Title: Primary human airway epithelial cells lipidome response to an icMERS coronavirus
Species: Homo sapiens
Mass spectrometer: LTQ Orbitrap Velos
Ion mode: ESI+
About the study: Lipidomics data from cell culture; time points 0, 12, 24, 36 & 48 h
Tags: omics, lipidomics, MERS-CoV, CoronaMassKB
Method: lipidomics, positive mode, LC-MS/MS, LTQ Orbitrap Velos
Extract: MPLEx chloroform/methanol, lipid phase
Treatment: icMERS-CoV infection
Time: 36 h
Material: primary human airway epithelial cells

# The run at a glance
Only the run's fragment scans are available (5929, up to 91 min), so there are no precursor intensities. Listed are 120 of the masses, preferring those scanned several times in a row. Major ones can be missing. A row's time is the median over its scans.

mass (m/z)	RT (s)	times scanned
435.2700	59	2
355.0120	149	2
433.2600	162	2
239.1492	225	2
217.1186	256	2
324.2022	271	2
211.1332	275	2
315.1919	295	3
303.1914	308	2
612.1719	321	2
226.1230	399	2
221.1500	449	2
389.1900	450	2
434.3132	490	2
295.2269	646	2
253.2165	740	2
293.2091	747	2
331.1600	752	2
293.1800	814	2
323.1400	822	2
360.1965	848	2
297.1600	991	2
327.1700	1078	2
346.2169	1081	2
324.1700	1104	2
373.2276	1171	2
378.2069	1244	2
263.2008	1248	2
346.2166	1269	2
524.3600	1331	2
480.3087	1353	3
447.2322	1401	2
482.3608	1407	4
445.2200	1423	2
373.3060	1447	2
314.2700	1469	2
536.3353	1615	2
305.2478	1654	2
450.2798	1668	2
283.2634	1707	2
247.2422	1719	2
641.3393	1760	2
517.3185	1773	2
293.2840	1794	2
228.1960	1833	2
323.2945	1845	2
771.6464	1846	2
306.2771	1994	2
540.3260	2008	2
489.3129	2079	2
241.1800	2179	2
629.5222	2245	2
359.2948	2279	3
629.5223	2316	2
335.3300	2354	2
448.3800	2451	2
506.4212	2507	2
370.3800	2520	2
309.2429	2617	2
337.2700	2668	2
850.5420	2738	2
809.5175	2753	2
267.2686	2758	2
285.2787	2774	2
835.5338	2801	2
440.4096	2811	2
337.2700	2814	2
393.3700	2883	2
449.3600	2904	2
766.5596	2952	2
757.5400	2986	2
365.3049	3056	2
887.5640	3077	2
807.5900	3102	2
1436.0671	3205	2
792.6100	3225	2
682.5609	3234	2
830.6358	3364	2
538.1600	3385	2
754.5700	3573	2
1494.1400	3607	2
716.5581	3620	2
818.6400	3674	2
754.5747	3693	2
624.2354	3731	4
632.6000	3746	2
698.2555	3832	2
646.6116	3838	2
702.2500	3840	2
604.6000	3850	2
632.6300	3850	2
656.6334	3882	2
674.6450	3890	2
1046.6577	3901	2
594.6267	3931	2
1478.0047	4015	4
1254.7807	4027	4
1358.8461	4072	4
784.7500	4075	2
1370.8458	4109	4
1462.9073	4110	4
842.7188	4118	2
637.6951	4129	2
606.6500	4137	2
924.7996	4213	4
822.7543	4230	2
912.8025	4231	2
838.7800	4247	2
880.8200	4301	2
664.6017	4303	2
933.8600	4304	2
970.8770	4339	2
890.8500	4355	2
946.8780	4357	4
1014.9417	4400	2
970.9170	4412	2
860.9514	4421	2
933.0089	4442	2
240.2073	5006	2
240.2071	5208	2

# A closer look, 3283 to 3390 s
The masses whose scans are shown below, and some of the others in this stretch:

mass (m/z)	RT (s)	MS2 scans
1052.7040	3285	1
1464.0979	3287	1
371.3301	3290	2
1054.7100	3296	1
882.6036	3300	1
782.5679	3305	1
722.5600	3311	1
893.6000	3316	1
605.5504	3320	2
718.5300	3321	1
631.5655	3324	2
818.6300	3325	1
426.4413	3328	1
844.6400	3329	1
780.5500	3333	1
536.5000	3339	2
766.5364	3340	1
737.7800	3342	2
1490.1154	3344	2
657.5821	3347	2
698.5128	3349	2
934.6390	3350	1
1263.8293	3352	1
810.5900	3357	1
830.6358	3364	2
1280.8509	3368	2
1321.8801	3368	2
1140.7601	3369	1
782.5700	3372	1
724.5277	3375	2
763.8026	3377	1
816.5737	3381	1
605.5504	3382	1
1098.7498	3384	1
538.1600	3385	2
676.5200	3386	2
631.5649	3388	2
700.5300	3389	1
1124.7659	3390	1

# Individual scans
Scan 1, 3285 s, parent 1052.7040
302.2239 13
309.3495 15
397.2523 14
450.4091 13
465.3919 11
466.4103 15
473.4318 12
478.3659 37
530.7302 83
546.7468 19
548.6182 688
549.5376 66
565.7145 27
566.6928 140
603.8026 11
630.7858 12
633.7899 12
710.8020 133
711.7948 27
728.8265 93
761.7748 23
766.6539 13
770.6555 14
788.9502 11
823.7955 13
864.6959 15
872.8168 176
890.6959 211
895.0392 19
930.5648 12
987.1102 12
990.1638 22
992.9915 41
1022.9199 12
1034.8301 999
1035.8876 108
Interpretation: Best ion formula, uncertain: C54H102NO18+. This scan alone may not settle the call. Much of the strong signal is not assigned to this ion.

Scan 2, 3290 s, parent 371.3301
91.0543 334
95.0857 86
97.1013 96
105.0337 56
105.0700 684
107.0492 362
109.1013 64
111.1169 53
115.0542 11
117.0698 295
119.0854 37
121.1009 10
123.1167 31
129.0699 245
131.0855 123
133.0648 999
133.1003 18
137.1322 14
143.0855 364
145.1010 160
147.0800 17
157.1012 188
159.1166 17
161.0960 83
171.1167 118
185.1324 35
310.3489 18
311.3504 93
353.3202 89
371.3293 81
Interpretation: Best ion formula, uncertain: C26H43O+.
Peaks:
- 91.0543 C7H7+
- 95.0857 C7H11+
- 97.1013 C7H13+
- 105.0337 C7H5O+
- 105.0700 C8H9+
- 107.0492 C7H7O+
- 109.1013 C8H13+
- 111.1169 C8H15+
- 117.0698 C9H9+
- 129.0699 C10H9+
- 131.0855 C10H11+
- 133.0648 C9H9O+
- 143.0855 C11H11+
- 145.1010 C11H13+
- 157.1012 C12H13+
- 161.0960 C11H13O+
- 171.1167 C13H15+
- 353.3202 C26H41+
- 371.3293 C26H43O+ (precursor)

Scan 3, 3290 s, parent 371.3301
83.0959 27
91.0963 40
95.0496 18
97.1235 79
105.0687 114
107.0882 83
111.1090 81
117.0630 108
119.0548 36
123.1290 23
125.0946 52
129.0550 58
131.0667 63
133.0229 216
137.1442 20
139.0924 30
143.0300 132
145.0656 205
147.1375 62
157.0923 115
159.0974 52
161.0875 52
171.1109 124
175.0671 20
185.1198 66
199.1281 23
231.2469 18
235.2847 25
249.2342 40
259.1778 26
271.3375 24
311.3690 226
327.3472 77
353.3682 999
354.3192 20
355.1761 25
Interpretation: Best ion formula, uncertain: C26H43O+. This scan alone may not settle the call. Much of the strong signal is not assigned to this ion.

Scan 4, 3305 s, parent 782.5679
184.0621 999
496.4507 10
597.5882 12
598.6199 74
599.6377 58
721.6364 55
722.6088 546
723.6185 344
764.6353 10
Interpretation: Best ion formula, uncertain: C44H81NO8P+. This scan alone may not settle the call.

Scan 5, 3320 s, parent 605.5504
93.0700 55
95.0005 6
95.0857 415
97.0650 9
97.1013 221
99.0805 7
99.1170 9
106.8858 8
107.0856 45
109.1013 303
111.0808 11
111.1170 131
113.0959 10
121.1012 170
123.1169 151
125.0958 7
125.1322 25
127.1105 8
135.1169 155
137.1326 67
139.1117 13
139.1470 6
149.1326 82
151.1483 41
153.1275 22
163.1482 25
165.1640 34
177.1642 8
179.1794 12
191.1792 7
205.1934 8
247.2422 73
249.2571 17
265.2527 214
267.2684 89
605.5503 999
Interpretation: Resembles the [M+H-H2O]+ spectrum of DG 34:1 (m/z 577.5190); the precursor differs by +C2H4. Ion formula C39H73O4+. The scaffold is a hypothesis.
Peaks:
- 93.0700 C7H9+
- 95.0857 C7H11+
- 97.1013 C7H13+
- 99.0805 C6H11O+
- 99.1170 C7H15+
- 107.0856 C8H11+
- 109.1013 C8H13+
- 111.0808 C7H11O+
- 111.1170 C8H15+
- 113.0959 C7H13O+
- 121.1012 C9H13+
- 123.1169 C9H15+
- 125.1322 C9H17+
- 135.1169 C10H15+
- 137.1326 C10H17+
- 139.1117 C9H15O+
- 149.1326 C11H17+
- 151.1483 C11H19+
- 163.1482 C12H19+
- 165.1640 C12H21+
- 177.1642 C13H21+
- 179.1794 C13H23+
- 191.1792 C14H23+
- 247.2422 C18H31+
- 265.2527 C18H33O+
- 267.2684 C18H35O+
- 605.5503 C39H73O4+ (precursor)

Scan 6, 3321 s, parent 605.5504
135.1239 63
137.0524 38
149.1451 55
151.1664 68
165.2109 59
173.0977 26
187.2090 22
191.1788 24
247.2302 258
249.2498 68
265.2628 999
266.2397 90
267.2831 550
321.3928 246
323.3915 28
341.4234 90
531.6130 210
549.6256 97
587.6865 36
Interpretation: Best ion formula, uncertain: C39H73O4+.

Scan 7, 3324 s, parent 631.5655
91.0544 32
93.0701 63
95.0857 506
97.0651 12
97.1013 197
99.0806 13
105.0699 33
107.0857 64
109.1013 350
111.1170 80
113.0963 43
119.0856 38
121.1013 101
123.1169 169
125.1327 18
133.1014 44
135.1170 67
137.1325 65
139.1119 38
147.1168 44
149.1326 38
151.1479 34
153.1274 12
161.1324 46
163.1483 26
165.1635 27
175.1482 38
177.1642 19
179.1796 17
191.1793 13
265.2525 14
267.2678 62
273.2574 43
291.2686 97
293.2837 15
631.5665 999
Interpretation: Best ion formula, uncertain: C41H75O4+.
Peaks:
- 91.0544 C7H7+
- 93.0701 C7H9+
- 95.0857 C7H11+
- 97.1013 C7H13+
- 105.0699 C8H9+
- 107.0857 C8H11+
- 109.1013 C8H13+
- 111.1170 C8H15+
- 113.0963 C7H13O+
- 119.0856 C9H11+
- 121.1013 C9H13+
- 123.1169 C9H15+
- 133.1014 C10H13+
- 135.1170 C10H15+
- 137.1325 C10H17+
- 139.1119 C9H15O+
- 147.1168 C11H15+
- 149.1326 C11H17+
- 151.1479 C11H19+
- 161.1324 C12H17+
- 163.1483 C12H19+
- 165.1635 C12H21+
- 175.1482 C13H19+
- 267.2678 C18H35O+
- 273.2574 C20H33+
- 291.2686 C20H35O+
- 631.5665 C41H75O4+ (precursor)

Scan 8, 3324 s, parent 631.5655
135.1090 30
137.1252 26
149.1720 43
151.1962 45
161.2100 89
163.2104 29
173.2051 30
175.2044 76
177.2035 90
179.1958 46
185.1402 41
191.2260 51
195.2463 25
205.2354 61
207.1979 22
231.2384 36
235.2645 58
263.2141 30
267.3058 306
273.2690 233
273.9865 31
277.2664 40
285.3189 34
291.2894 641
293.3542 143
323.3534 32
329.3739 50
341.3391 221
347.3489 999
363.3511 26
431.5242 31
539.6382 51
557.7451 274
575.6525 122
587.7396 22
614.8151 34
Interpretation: Ion formula C41H75O4+; adduct and structure open. This scan alone may not settle the call.

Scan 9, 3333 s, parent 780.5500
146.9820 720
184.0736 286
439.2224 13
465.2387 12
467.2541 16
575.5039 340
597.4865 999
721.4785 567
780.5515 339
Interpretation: Ion C42H80NNaO8P+, likely [M+Na]+ of C42H80NO8P; structure open. Class: Glycerophospholipids.
Peaks:
- 146.9820 C2H5NaO4P+
- 721.4785 C39H71NaO8P+
- 780.5515 C42H80NNaO8P+ (precursor)

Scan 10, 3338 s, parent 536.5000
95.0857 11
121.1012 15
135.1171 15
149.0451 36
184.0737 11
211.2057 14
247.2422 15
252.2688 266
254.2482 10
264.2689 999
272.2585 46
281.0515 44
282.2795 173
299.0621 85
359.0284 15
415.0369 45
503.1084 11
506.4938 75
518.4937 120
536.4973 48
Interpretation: Tentatively the lipid Cer 34:2;O2 (C34H65NO3, [M+H]+).
Peaks:
- 252.2688 C17H34N+
- 264.2689 C18H34N+
- 272.2585 C16H34NO2+
- 282.2795 C18H36NO+
- 506.4938 C33H64NO2+
- 518.4937 C34H64NO2+

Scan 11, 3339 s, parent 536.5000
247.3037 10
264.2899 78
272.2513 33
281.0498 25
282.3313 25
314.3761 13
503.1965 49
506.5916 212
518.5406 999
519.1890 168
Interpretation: Ion formula C34H66NO3+; adduct and structure open. This scan alone may not settle the call. Much of the strong signal is not assigned to this ion.

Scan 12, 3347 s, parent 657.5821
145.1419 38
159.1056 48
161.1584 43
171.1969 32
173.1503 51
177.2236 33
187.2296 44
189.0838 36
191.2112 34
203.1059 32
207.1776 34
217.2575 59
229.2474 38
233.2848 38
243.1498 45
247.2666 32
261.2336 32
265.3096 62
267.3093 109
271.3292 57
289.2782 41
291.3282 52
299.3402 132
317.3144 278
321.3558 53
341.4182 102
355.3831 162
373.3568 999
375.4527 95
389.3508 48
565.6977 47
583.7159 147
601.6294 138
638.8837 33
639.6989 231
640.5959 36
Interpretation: Ion formula C43H77O4+; adduct and structure open. This scan alone may not settle the call.

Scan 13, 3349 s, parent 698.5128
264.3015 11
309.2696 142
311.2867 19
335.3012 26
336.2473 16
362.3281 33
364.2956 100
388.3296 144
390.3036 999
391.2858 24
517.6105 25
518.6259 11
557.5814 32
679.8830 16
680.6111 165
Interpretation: Best ion formula, uncertain: C39H73NO7P+.
Peaks:
- 364.2956 C19H43NO3P+

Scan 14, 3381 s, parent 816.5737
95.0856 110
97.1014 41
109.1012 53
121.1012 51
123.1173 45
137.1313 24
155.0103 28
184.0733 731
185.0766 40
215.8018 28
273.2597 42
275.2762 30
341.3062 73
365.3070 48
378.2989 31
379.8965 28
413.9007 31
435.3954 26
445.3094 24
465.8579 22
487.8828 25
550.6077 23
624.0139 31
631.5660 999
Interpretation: PS 38:2, C44H82NO10P, [M+H]+; phosphatidylserine by its class-specific fragments.
Peaks:
- 95.0856 C7H11+
- 97.1014 C7H13+
- 109.1012 C8H13+
- 121.1012 C9H13+
- 123.1173 C9H15+
- 341.3062 C21H41O3+
- 365.3070 C23H41O3+
- 631.5660 C41H75O4+

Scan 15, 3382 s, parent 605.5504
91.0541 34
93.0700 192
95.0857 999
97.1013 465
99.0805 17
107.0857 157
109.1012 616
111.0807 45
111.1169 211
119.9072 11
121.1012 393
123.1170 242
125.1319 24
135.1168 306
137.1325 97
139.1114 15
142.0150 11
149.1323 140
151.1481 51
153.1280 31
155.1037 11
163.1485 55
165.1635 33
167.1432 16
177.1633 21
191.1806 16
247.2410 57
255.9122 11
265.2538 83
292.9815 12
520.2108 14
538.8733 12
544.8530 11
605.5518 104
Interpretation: Ion formula C39H73O4+; adduct and structure open. Class: Glycerolipids.
Peaks:
- 93.0700 C7H9+
- 95.0857 C7H11+
- 97.1013 C7H13+
- 107.0857 C8H11+
- 109.1012 C8H13+
- 111.0807 C7H11O+
- 111.1169 C8H15+
- 121.1012 C9H13+
- 123.1170 C9H15+
- 135.1168 C10H15+
- 137.1325 C10H17+
- 149.1323 C11H17+
- 151.1481 C11H19+
- 163.1485 C12H19+
- 247.2410 C18H31+
- 265.2538 C18H33O+
- 605.5518 C39H73O4+ (precursor)

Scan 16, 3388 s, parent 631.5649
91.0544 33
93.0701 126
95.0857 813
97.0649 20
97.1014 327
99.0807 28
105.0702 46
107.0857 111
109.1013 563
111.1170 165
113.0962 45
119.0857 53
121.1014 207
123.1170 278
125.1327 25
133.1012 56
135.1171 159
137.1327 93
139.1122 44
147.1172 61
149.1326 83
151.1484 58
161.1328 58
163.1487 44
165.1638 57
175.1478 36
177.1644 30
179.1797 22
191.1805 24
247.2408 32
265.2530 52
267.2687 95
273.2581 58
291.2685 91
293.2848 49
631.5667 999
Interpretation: Best ion formula, uncertain: C41H75O4+.
Peaks:
- 91.0544 C7H7+
- 93.0701 C7H9+
- 95.0857 C7H11+
- 97.1014 C7H13+
- 105.0702 C8H9+
- 107.0857 C8H11+
- 109.1013 C8H13+
- 111.1170 C8H15+
- 113.0962 C7H13O+
- 119.0857 C9H11+
- 121.1014 C9H13+
- 123.1170 C9H15+
- 133.1012 C10H13+
- 135.1171 C10H15+
- 137.1327 C10H17+
- 139.1122 C9H15O+
- 147.1172 C11H15+
- 149.1326 C11H17+
- 151.1484 C11H19+
- 161.1328 C12H17+
- 163.1487 C12H19+
- 165.1638 C12H21+
- 175.1478 C13H19+
- 265.2530 C18H33O+
- 267.2687 C18H35O+
- 273.2581 C20H33+
- 291.2685 C20H35O+
- 293.2848 C20H37O+
- 631.5667 C41H75O4+ (precursor)

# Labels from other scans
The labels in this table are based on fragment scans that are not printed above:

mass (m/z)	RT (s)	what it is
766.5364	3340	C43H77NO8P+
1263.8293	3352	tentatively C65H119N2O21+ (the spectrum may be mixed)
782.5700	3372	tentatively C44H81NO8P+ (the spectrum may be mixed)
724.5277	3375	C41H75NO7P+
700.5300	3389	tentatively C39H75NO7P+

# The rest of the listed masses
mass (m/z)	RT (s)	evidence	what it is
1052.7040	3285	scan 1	tentatively C54H102NO18+ (the spectrum may be mixed)
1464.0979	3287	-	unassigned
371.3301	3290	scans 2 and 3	tentatively C26H43O+
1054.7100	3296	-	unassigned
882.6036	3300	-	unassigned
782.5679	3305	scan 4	tentatively C44H81NO8P+
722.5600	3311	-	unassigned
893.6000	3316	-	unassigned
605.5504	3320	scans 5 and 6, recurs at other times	C39H73O4+ (perhaps background, or a peak's tail)
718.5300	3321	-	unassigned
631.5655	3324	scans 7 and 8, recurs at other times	tentatively C41H75O4+ (perhaps background, or a peak's tail)
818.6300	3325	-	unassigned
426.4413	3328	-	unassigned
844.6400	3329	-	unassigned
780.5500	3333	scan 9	probably C42H80NO8P [M+Na]+
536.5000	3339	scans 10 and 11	tentatively Cer 34:2;O2, C34H65NO3 [M+H]+
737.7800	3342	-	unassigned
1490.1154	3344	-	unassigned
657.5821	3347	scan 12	probably C43H77O4+
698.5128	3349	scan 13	tentatively C39H73NO7P+
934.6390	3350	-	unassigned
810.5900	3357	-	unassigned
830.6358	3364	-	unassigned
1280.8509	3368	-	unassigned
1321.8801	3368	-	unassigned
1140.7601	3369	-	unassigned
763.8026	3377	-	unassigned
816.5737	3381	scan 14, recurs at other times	PS 38:2, C44H82NO10P [M+H]+ (perhaps background, or a peak's tail)
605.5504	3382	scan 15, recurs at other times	C39H73O4+ (perhaps background, or a peak's tail)
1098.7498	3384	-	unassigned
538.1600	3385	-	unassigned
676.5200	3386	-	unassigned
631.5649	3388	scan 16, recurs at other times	tentatively C41H75O4+ (perhaps background, or a peak's tail)
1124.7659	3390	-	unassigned